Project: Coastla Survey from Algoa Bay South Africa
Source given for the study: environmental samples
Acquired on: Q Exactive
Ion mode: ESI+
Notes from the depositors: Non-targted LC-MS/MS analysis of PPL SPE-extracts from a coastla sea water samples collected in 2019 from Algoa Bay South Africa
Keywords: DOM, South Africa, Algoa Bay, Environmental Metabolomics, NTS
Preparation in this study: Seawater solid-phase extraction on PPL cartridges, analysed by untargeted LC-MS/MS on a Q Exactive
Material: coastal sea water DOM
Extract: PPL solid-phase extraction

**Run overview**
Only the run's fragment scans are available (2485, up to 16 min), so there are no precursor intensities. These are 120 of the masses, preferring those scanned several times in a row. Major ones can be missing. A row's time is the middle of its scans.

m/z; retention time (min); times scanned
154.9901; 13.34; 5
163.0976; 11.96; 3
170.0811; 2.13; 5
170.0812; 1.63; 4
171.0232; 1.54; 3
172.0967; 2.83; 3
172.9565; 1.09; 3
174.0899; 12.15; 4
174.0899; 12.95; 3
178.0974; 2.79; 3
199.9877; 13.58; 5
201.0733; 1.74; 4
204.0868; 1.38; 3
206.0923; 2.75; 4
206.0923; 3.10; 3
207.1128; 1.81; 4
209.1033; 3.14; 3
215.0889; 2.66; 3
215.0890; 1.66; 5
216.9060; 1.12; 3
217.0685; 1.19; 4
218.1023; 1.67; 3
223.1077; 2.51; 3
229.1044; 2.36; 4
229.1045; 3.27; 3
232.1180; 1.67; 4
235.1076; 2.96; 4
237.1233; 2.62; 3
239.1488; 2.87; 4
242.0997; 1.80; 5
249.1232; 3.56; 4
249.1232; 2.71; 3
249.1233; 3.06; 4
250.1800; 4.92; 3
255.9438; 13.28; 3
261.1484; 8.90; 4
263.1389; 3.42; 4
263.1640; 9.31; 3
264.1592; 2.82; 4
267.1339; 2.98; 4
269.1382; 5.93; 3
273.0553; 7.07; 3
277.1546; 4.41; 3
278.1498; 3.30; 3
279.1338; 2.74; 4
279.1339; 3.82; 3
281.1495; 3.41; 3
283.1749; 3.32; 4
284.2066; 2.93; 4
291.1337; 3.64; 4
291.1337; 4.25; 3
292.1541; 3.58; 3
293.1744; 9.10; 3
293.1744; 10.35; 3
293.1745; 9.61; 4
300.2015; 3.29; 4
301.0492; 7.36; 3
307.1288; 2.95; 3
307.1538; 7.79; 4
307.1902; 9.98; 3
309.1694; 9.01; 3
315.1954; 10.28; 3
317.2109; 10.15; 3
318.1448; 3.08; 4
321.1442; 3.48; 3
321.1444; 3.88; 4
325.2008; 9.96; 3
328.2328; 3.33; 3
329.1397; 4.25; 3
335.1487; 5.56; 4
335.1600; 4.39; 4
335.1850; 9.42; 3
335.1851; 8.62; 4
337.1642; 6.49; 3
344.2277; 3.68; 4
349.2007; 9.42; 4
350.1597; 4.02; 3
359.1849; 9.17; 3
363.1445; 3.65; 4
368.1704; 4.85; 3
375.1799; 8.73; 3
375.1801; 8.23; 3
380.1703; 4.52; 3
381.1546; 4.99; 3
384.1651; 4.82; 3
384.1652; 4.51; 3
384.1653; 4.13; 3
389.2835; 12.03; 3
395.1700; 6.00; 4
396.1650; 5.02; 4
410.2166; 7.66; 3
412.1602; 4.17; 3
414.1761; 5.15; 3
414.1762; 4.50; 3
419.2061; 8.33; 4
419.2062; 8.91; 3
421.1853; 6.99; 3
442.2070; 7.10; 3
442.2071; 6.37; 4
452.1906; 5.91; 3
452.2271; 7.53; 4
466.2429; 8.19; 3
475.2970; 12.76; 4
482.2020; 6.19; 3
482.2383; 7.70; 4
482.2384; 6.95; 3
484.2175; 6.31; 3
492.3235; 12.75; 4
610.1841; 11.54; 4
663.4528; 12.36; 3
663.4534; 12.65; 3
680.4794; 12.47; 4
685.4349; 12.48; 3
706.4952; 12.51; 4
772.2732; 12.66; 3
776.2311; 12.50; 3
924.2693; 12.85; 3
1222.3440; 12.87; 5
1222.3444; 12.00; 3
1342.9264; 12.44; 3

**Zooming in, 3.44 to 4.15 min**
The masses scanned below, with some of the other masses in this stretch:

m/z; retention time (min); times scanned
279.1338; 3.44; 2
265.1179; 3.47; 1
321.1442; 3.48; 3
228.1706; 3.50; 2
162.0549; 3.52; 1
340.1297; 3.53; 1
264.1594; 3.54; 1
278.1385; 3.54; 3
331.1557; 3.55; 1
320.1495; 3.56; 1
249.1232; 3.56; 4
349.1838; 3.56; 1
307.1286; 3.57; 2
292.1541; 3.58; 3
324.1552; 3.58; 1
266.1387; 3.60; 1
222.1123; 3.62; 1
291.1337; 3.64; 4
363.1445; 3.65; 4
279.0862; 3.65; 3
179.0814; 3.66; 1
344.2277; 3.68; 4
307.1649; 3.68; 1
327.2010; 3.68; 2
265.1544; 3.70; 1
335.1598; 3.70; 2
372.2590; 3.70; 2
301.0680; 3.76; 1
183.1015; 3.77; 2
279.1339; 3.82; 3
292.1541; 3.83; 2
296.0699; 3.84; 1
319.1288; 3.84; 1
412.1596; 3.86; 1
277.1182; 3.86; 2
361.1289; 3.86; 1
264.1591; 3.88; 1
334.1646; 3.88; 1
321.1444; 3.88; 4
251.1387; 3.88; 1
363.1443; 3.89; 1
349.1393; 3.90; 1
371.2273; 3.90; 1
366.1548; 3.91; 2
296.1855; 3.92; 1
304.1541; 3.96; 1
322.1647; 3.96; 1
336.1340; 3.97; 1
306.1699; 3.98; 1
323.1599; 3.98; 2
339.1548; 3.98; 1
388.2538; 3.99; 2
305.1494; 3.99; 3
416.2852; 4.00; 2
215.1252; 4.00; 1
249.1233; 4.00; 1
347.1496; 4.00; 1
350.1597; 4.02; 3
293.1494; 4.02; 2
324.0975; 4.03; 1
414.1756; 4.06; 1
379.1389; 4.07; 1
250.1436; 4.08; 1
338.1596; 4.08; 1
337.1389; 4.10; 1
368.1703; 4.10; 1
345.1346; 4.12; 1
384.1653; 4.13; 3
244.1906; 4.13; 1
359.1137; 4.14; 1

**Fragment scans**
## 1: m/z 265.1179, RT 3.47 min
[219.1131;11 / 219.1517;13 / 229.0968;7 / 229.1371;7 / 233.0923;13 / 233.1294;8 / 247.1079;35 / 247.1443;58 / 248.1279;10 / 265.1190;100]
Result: The ion is C13H17N2O4+.

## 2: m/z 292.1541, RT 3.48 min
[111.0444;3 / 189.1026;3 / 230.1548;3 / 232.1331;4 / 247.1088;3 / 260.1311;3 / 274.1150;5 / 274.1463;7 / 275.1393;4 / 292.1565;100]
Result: Mass differences fit C2H4O2 to 232.1331. By mass alone: 111.0444 C6H7O2+.

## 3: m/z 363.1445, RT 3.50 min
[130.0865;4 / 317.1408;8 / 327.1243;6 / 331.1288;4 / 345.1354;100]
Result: Mass differences fit H2O to 345.1354. Candidate ion formulas, none certain: C20H19N4O3+ 0.49.

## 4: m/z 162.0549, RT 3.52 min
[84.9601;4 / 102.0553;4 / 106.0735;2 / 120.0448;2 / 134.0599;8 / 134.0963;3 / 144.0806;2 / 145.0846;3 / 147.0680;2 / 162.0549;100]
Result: Likely formula C9H7NO2 ([M+H]+, ion C9H8NO2+).

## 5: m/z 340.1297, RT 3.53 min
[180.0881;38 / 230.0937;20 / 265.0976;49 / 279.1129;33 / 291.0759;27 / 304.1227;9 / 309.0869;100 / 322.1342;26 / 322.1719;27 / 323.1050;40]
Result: Mass differences fit CH5N to 309.0869, C2H5NO2 to 265.0976.

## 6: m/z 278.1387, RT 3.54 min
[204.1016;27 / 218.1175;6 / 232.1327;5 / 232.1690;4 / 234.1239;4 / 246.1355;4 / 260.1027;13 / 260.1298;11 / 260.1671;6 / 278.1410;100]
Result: Mass differences fit CH2O2 to 232.1327, C2H4O2 to 218.1175.

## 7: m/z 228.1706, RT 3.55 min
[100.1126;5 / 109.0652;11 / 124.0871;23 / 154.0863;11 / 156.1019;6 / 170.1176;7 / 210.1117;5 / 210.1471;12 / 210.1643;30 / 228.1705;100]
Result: The ion is C11H22N3O2+.
Peak formulas, by exact mass: 228.1705 precursor; 170.1176 C9H16NO2+ (loss of C2H6N2); 156.1019 C8H14NO2+ (loss of C3H8N2); 154.0863 C8H12NO2+ (loss of C3H10N2); 124.0871 C6H10N3+; 109.0652 C7H9O+; 100.1126 C6H14N+

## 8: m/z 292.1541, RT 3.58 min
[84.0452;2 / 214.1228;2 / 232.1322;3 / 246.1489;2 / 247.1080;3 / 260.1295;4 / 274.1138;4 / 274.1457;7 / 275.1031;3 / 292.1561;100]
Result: Likely formula C16H21NO4 ([M+H]+, ion C16H22NO4+).
Peak formulas, by exact mass: 292.1561 precursor; 246.1489 C15H20NO2+ (loss of CH2O2); 214.1228 C14H16NO+ (loss of C2H6O3); 84.0452 C4H6NO+
Chance of each structure for C16H21NO4 [M+H]+: 4-cyano-4-(3,4-dimethoxyphenyl)-5-methylhexanoic acid, COc1ccc(C(C#N)(CCC(=O)O)C(C)C)cc1OC 0.20; none of these 0.80

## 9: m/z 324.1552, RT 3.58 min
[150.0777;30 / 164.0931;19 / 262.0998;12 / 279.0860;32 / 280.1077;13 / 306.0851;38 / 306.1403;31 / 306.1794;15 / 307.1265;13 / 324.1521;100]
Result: By mass alone: 164.0931 C7H10N5+, 150.0777 C6H8N5+.

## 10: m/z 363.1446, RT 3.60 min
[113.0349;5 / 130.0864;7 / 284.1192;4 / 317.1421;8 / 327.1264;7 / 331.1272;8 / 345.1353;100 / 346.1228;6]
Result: Mass differences fit H2O to 345.1353. Candidate ion formulas, none certain: C20H19N4O3+ 0.68. Top candidate: [M+H]+ of C20H18N4O3. Under C20H19N4O3+: peaks explained: 345.1353 C20H17N4O2+, 284.1192 C19H14N3+, 130.0864 C6H12NO2+, 113.0349 C4H5N2O2+.

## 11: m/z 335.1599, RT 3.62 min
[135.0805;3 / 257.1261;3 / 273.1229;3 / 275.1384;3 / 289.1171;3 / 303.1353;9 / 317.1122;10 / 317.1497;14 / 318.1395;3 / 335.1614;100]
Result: Tentative composition C17H23N2O5+. The call may need more than this one scan.
Peak formulas, by exact mass: 335.1614 precursor; 317.1497 C17H21N2O4+ (loss of H2O); 303.1353 C16H19N2O4+ (loss of CH4O); 275.1384 C15H19N2O3+ (loss of C2H4O2); 273.1229 C15H17N2O3+ (loss of C2H6O2); 257.1261 C12H19NO5+•

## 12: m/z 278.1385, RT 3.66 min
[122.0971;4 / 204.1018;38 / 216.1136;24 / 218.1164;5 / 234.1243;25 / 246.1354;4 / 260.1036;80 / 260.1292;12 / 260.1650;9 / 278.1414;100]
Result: Mass differences fit H2O to 260.1292. By mass alone: 122.0971 C8H12N+.

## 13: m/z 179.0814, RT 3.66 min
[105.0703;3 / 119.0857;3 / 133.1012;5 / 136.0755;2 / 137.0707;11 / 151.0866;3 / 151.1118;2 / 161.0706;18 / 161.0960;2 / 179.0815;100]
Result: The ion is C9H11N2O2+.
Peak formulas, by exact mass: 179.0815 precursor; 161.0706 C9H9N2O+ (loss of H2O); 151.0866 C8H11N2O+ (loss of CO); 137.0707 C7H9N2O+ (loss of C2H2O); 136.0755 C8H10NO+ (loss of HNCO); 105.0703 C8H9+ (loss of CH2N2O2)

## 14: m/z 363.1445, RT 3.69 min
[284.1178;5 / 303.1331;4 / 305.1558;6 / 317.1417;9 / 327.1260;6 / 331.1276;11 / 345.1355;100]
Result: Mass differences fit H2O to 345.1355. Candidate ion formulas, none certain: C20H19N4O3+ 0.35.

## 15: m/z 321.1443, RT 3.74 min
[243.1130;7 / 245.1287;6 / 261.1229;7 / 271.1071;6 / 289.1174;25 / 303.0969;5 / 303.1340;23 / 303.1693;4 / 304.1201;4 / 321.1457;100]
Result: The ion is C16H21N2O5+.
Peak formulas, by exact mass: 321.1457 precursor; 303.1340 C16H19N2O4+ (loss of H2O); 271.1071 C15H15N2O3+; 261.1229 C14H17N2O3+ (loss of C2H4O2); 245.1287 C14H17N2O2+ (loss of C2H4O3); 243.1130 C14H15N2O2+ (loss of C2H6O3)

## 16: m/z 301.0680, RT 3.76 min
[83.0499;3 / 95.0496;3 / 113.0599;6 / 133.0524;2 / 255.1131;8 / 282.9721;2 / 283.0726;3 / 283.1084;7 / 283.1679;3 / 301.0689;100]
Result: By mass alone: 113.0599 C6H9O2+, 95.0496 C6H7O+.

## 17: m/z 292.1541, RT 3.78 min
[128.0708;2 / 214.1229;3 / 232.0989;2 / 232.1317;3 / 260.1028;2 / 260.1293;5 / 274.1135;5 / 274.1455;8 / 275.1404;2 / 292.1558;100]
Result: The ion is C16H22NO4+.
Peak formulas, by exact mass: 292.1558 precursor; 260.1293 C15H18NO3+ (loss of CH4O); 214.1229 C14H16NO+ (loss of C2H6O3); 128.0708 C6H10NO2+
Chance of each structure for C16H21NO4 [M+H]+: 4-cyano-4-(3,4-dimethoxyphenyl)-5-methylhexanoic acid, COc1ccc(C(C#N)(CCC(=O)O)C(C)C)cc1OC 0.13; none of these 0.87

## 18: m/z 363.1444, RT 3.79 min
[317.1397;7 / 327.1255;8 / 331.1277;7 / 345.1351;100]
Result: Mass differences fit H2O to 345.1351. Candidate ion formulas, none certain: C20H19N4O3+ 0.17.

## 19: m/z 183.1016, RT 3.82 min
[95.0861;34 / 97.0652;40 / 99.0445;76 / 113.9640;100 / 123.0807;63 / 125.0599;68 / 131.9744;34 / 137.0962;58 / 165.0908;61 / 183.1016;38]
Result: Likely formula C10H14O3 ([M+H]+, ion C10H15O3+).
Peak formulas, by exact mass: 183.1016 precursor; 165.0908 C10H13O2+ (loss of H2O); 137.0962 C9H13O+ (loss of CH2O2); 125.0599 C7H9O2+ (loss of C3H6O); 99.0445 C5H7O2+ (loss of C5H8O); 97.0652 C6H9O+ (loss of C4H6O2); 95.0861 C7H11+ (loss of C3H4O3)

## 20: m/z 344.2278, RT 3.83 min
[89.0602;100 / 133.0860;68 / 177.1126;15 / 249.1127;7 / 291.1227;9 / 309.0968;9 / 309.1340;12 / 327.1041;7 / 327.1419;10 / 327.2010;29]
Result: [M+NH4]+ of C14H30O8; probably heptaethylene glycol, OCCOCCOCCOCCOCCOCCOCCO or a near isomer.
Peak formulas, by exact mass: 327.2010 C14H31O8+ (loss of NH3); 177.1126 C8H17O4+; 89.0602 C4H9O2+
Chance of each structure for C14H30O8 [M+NH4]+: heptaethylene glycol, OCCOCCOCCOCCOCCOCCOCCO 0.14; none of these 0.86

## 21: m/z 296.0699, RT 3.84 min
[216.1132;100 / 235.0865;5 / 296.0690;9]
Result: Mass differences fit SO3 to 216.1132. Candidate ion formulas, none certain: C12H14N3O4S+ 0.84. Top candidate: [M+H]+ of C12H13N3O4S.

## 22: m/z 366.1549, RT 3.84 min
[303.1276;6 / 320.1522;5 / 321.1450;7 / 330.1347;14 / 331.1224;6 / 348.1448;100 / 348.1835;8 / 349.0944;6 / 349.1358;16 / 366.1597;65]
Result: Mass differences fit H2O to 348.1448, 2 H2O to 330.1347. Candidate ion formulas, none certain: C18H24NO7+ 0.91. Top candidate: [M+H]+ of C18H23NO7. Under C18H24NO7+: assigned product ions: 348.1448 C18H22NO6+, 330.1347 C18H20NO5+.

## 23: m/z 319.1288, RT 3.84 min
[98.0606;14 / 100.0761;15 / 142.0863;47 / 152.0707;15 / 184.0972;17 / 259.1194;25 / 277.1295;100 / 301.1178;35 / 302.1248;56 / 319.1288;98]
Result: Tentative composition C16H19N2O5+.

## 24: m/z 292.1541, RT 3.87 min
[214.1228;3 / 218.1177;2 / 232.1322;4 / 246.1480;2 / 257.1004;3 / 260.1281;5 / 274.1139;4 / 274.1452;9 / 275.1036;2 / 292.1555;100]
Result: The ion is C16H22NO4+.
Peak formulas, by exact mass: 292.1555 precursor; 260.1281 C15H18NO3+ (loss of CH4O); 218.1177 C13H16NO2+ (loss of C3H6O2); 214.1228 C14H16NO+ (loss of C2H6O3)
Chance of each structure for C16H21NO4 [M+H]+: O=C1CC2CC3C(=O)C4(O)N5CCCC13C4(C2)C(O)CC5 0.06; C=CC1(C)CC2(O)NC(=O)C(C)=C2CC1C(=C)C(=O)OC 0.05; Obscurolide A4, COCc1ccc(NC2CC(=O)OC2C=CC(C)O)cc1 0.03; none of these 0.86

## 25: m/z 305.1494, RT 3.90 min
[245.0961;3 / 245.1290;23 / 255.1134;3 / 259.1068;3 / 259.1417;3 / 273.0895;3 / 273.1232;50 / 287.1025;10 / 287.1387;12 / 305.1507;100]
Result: The ion is C16H21N2O4+.
Peak formulas, by exact mass: 305.1507 precursor; 287.1387 C16H19N2O3+ (loss of H2O); 273.1232 C15H17N2O3+ (loss of CH4O); 255.1134 C15H15N2O2+; 245.1290 C14H17N2O2+ (loss of C2H4O2)

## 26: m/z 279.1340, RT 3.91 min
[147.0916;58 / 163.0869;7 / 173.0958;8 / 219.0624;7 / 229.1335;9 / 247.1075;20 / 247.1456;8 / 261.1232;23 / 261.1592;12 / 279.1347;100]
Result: Likely formula C14H18N2O4 ([M+H]+, ion C14H19N2O4+).
Peak formulas, by exact mass: 279.1347 precursor; 261.1232 C14H17N2O3+ (loss of H2O); 247.1075 C13H15N2O3+ (loss of CH4O); 163.0869 C9H11N2O+; 147.0916 C9H11N2+

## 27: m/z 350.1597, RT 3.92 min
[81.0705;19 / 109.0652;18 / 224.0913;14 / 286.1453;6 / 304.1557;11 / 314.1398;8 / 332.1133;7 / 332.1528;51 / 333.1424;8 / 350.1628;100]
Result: Mass differences fit 2 H2O to 314.1398, CH2O2 to 304.1557, CH2O2 + H2O to 286.1453. By mass alone: 109.0652 C7H9O+, 81.0705 C6H9+.

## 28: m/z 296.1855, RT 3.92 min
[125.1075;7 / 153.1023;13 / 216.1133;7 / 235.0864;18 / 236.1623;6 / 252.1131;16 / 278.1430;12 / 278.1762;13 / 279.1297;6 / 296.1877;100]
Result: The ion is C16H26NO4+.

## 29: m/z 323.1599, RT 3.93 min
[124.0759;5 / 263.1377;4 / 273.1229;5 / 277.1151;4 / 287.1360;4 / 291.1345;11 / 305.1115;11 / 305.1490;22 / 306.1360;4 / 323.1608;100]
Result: Likely formula C16H22N2O5 ([M+H]+, ion C16H23N2O5+).
Peak formulas, by exact mass: 323.1608 precursor; 305.1490 C16H21N2O4+ (loss of H2O); 291.1345 C15H19N2O4+ (loss of CH4O); 273.1229 C15H17N2O3+; 124.0759 C7H10NO+

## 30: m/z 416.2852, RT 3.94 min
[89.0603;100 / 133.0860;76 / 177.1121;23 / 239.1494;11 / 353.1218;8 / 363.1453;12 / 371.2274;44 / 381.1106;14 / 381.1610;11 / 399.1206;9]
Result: Likely formula C18H38O9 ([M+NH4]+, ion C18H42NO9+). Likely class: Organooxygen compounds.
Peak formulas, by exact mass: 371.2274 C16H35O9+ (loss of C2H7N); 239.1494 C10H23O6+; 177.1121 C8H17O4+; 89.0603 C4H9O2+

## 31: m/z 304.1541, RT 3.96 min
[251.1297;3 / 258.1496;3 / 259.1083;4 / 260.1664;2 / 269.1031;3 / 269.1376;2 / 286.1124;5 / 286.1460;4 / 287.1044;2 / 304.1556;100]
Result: Tentative composition C17H22NO4+.
Peak formulas, by exact mass: 304.1556 precursor; 258.1496 C16H20NO2+ (loss of CH2O2)
Chance of each structure for C17H21NO4 [M+H]+: Hydromorphinol, CN1CCC23c4c5ccc(O)c4OC2C(O)CCC3(O)C1C5 0.12; none of these 0.88

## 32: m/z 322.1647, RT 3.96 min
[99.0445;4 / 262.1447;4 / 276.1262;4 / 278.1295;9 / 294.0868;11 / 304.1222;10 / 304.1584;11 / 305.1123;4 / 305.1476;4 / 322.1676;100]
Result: Mass differences fit C2H4O2 to 262.1447. By mass alone: 99.0445 C5H7O2+.

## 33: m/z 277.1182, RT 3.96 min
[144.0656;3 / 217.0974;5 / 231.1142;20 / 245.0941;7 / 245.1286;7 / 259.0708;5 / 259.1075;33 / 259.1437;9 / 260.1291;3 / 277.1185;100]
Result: Likely formula C14H16N2O4 ([M+H]+, ion C14H17N2O4+).

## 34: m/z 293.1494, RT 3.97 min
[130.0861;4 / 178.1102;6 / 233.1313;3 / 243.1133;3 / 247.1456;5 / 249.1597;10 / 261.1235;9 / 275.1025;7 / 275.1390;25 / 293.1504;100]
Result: The ion is C15H21N2O4+.
Peak formulas, by exact mass: 293.1504 precursor; 275.1390 C15H19N2O3+ (loss of H2O); 261.1235 C14H17N2O3+ (loss of CH4O); 249.1597 C14H21N2O2+ (loss of CO2); 243.1133 C14H15N2O2+; 178.1102 C10H14N2O+•; 130.0861 C6H12NO2+

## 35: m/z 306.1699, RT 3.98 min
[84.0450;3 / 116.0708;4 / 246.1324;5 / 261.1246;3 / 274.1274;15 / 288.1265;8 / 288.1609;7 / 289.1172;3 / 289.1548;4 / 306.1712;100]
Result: Tentative composition C17H24NO4+.

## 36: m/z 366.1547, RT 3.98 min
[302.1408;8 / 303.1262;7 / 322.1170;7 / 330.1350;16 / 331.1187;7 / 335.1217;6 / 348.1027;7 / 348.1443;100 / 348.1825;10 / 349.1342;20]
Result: Mass differences fit H2O to 348.1443, 2 H2O to 330.1350. Candidate ion formulas, none certain: C18H24NO7+ 0.94. Top candidate: [M+H]+ of C18H23NO7. Under C18H24NO7+: fragment formulas: 348.1443 C18H22NO6+, 331.1187 C18H19O6+, 330.1350 C18H20NO5+.

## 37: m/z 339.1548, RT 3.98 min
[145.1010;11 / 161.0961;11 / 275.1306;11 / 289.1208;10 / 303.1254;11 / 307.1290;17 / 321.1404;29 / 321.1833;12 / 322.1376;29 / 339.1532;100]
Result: Mass differences fit CH4O to 307.1290.

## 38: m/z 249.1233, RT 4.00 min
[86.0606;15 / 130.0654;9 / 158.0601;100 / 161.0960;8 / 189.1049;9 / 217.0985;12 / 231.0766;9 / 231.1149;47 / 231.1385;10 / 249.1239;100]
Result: The ion is C13H17N2O3+.
Peak formulas, by exact mass: 249.1239 precursor; 158.0601 C10H8NO+ (loss of C3H9NO2); 130.0654 C9H8N+; 86.0606 C4H8NO+

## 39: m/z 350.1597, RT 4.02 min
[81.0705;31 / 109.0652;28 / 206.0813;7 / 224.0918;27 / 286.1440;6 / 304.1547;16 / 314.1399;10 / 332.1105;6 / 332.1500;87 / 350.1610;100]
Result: The ion is C18H24NO6+.
Peak formulas, by exact mass: 350.1610 precursor; 332.1500 C18H22NO5+ (loss of H2O); 314.1399 C18H20NO4+ (loss of 2 H2O); 304.1547 C17H22NO4+ (loss of CH2O2); 286.1440 C17H20NO3+ (loss of CH2O2 + H2O); 224.0918 C11H14NO4+; 206.0813 C11H12NO3+; 109.0652 C7H9O+; 81.0705 C6H9+

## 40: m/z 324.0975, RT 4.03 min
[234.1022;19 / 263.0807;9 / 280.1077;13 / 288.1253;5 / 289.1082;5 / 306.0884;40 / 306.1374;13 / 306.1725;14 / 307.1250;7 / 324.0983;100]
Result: Likely formula C17H13N3O4 ([M+H]+, ion C17H14N3O4+).
Peak formulas, by exact mass: 324.0983 precursor; 306.0884 C17H12N3O3+ (loss of H2O); 280.1077 C16H14N3O2+ (loss of CO2); 234.1022 C15H12N3+ (loss of C2H2O4)

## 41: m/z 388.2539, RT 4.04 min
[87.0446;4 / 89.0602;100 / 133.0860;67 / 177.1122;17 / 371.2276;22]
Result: Best structure, with high confidence: Octaethylene glycol, OCCOCCOCCOCCOCCOCCOCCOCCO (C16H34O9, [M+NH4]+). Likely class: Organooxygen compounds.
Peak formulas, by exact mass: 371.2276 C16H35O9+ (loss of NH3); 177.1122 C8H17O4+; 89.0602 C4H9O2+; 87.0446 C4H7O2+
Chance of each structure for C16H34O9 [M+NH4]+: Octaethylene glycol, OCCOCCOCCOCCOCCOCCOCCOCCO 0.91; none of these 0.09

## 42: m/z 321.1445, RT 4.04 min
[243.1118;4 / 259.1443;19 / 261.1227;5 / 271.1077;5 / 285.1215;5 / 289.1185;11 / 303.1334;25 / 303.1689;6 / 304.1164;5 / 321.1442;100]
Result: The ion is C16H21N2O5+.
Peak formulas, by exact mass: 321.1442 precursor; 303.1334 C16H19N2O4+ (loss of H2O); 289.1185 C15H17N2O4+ (loss of CH4O); 271.1077 C15H15N2O3+; 261.1227 C14H17N2O3+ (loss of C2H4O2); 259.1443 C15H19N2O2+ (loss of CH2O3)

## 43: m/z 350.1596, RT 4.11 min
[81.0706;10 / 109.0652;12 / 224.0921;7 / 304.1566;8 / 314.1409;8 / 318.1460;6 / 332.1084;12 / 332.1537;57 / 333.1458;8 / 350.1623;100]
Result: The ion is C18H24NO6+.

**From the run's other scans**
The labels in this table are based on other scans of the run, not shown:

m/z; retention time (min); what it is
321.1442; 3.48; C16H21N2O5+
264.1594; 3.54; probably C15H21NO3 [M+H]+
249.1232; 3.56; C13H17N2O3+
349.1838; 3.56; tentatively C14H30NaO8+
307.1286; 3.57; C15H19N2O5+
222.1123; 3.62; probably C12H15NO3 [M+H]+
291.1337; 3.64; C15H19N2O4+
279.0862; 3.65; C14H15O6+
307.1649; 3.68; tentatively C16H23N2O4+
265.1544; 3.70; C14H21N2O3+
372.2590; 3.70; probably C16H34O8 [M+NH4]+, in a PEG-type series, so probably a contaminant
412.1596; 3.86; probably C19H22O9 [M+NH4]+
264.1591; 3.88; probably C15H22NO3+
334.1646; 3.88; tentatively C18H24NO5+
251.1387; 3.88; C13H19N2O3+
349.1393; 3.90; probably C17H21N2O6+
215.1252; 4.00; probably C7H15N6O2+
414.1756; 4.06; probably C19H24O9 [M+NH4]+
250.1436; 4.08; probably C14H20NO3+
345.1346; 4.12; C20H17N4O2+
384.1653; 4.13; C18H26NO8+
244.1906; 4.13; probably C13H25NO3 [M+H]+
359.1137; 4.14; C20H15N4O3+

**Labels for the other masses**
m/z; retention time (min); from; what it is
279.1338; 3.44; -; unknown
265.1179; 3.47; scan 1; probably C13H17N2O4+
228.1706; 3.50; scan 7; C11H22N3O2+
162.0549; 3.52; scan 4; probably C9H7NO2 [M+H]+
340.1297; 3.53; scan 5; unknown
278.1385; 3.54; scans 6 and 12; unknown
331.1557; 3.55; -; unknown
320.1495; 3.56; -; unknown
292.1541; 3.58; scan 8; probably C16H21NO4 [M+H]+
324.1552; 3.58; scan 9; unknown
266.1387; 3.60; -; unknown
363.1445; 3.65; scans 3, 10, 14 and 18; unknown
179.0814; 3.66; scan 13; C9H11N2O2+
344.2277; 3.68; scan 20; likely heptaethylene glycol or an isomer, C14H30O8 [M+NH4]+, usually a lab contaminant
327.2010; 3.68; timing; probably [M+H]+ of the molecule that gives 344.2277 (likely heptaethylene glycol or an isomer), usually a lab contaminant
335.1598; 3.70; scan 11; tentatively C17H23N2O5+
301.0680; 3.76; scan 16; unknown
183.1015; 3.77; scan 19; probably C10H14O3 [M+H]+
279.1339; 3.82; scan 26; probably C14H18N2O4 [M+H]+
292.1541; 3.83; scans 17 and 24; C16H22NO4+
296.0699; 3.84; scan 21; unknown
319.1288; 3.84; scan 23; tentatively C16H19N2O5+
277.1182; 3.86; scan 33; probably C14H16N2O4 [M+H]+
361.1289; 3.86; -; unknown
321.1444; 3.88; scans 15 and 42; C16H21N2O5+
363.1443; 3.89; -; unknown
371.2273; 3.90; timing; probably [M+H]+ of the molecule that gives 388.2538 (Octaethylene glycol), usually a lab contaminant
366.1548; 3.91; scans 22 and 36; unknown
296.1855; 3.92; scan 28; probably C16H26NO4+
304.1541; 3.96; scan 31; tentatively C17H22NO4+
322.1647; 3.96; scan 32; unknown
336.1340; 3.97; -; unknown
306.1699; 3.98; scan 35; tentatively C17H24NO4+
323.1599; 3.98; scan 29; probably C16H22N2O5 [M+H]+
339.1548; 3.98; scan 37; unknown
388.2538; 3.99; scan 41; Octaethylene glycol, C16H34O9 [M+NH4]+, usually a lab contaminant
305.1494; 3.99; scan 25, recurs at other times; C16H21N2O4+ (perhaps background, or a peak's tail)
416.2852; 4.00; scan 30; probably C18H38O9 [M+NH4]+, in a PEG-type series, so probably a contaminant
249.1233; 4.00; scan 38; C13H17N2O3+
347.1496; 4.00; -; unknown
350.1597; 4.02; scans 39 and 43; C18H24NO6+
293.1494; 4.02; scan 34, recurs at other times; C15H21N2O4+ (perhaps background, or a peak's tail)
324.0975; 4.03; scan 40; probably C17H13N3O4 [M+H]+
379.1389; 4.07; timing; probably [M+H-H2O]+ of the molecule that gives 414.1756 (C19H24O9)
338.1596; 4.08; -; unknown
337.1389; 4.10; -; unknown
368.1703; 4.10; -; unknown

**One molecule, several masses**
- At 3.68 min, 2 masses probably come from one molecule, likely heptaethylene glycol or an isomer (C14H30O8), usually a lab contaminant: 344.2277 [M+NH4]+ and 327.2010 [M+H]+.
- At 3.99 min, 2 masses probably come from one molecule, Octaethylene glycol (C16H34O9), usually a lab contaminant: 388.2538 [M+NH4]+ and 371.2273 [M+H]+.
- At 4.06 min, 2 masses probably come from one molecule, C19H24O9: 414.1756 [M+NH4]+ and 379.1389 [M+H-H2O]+.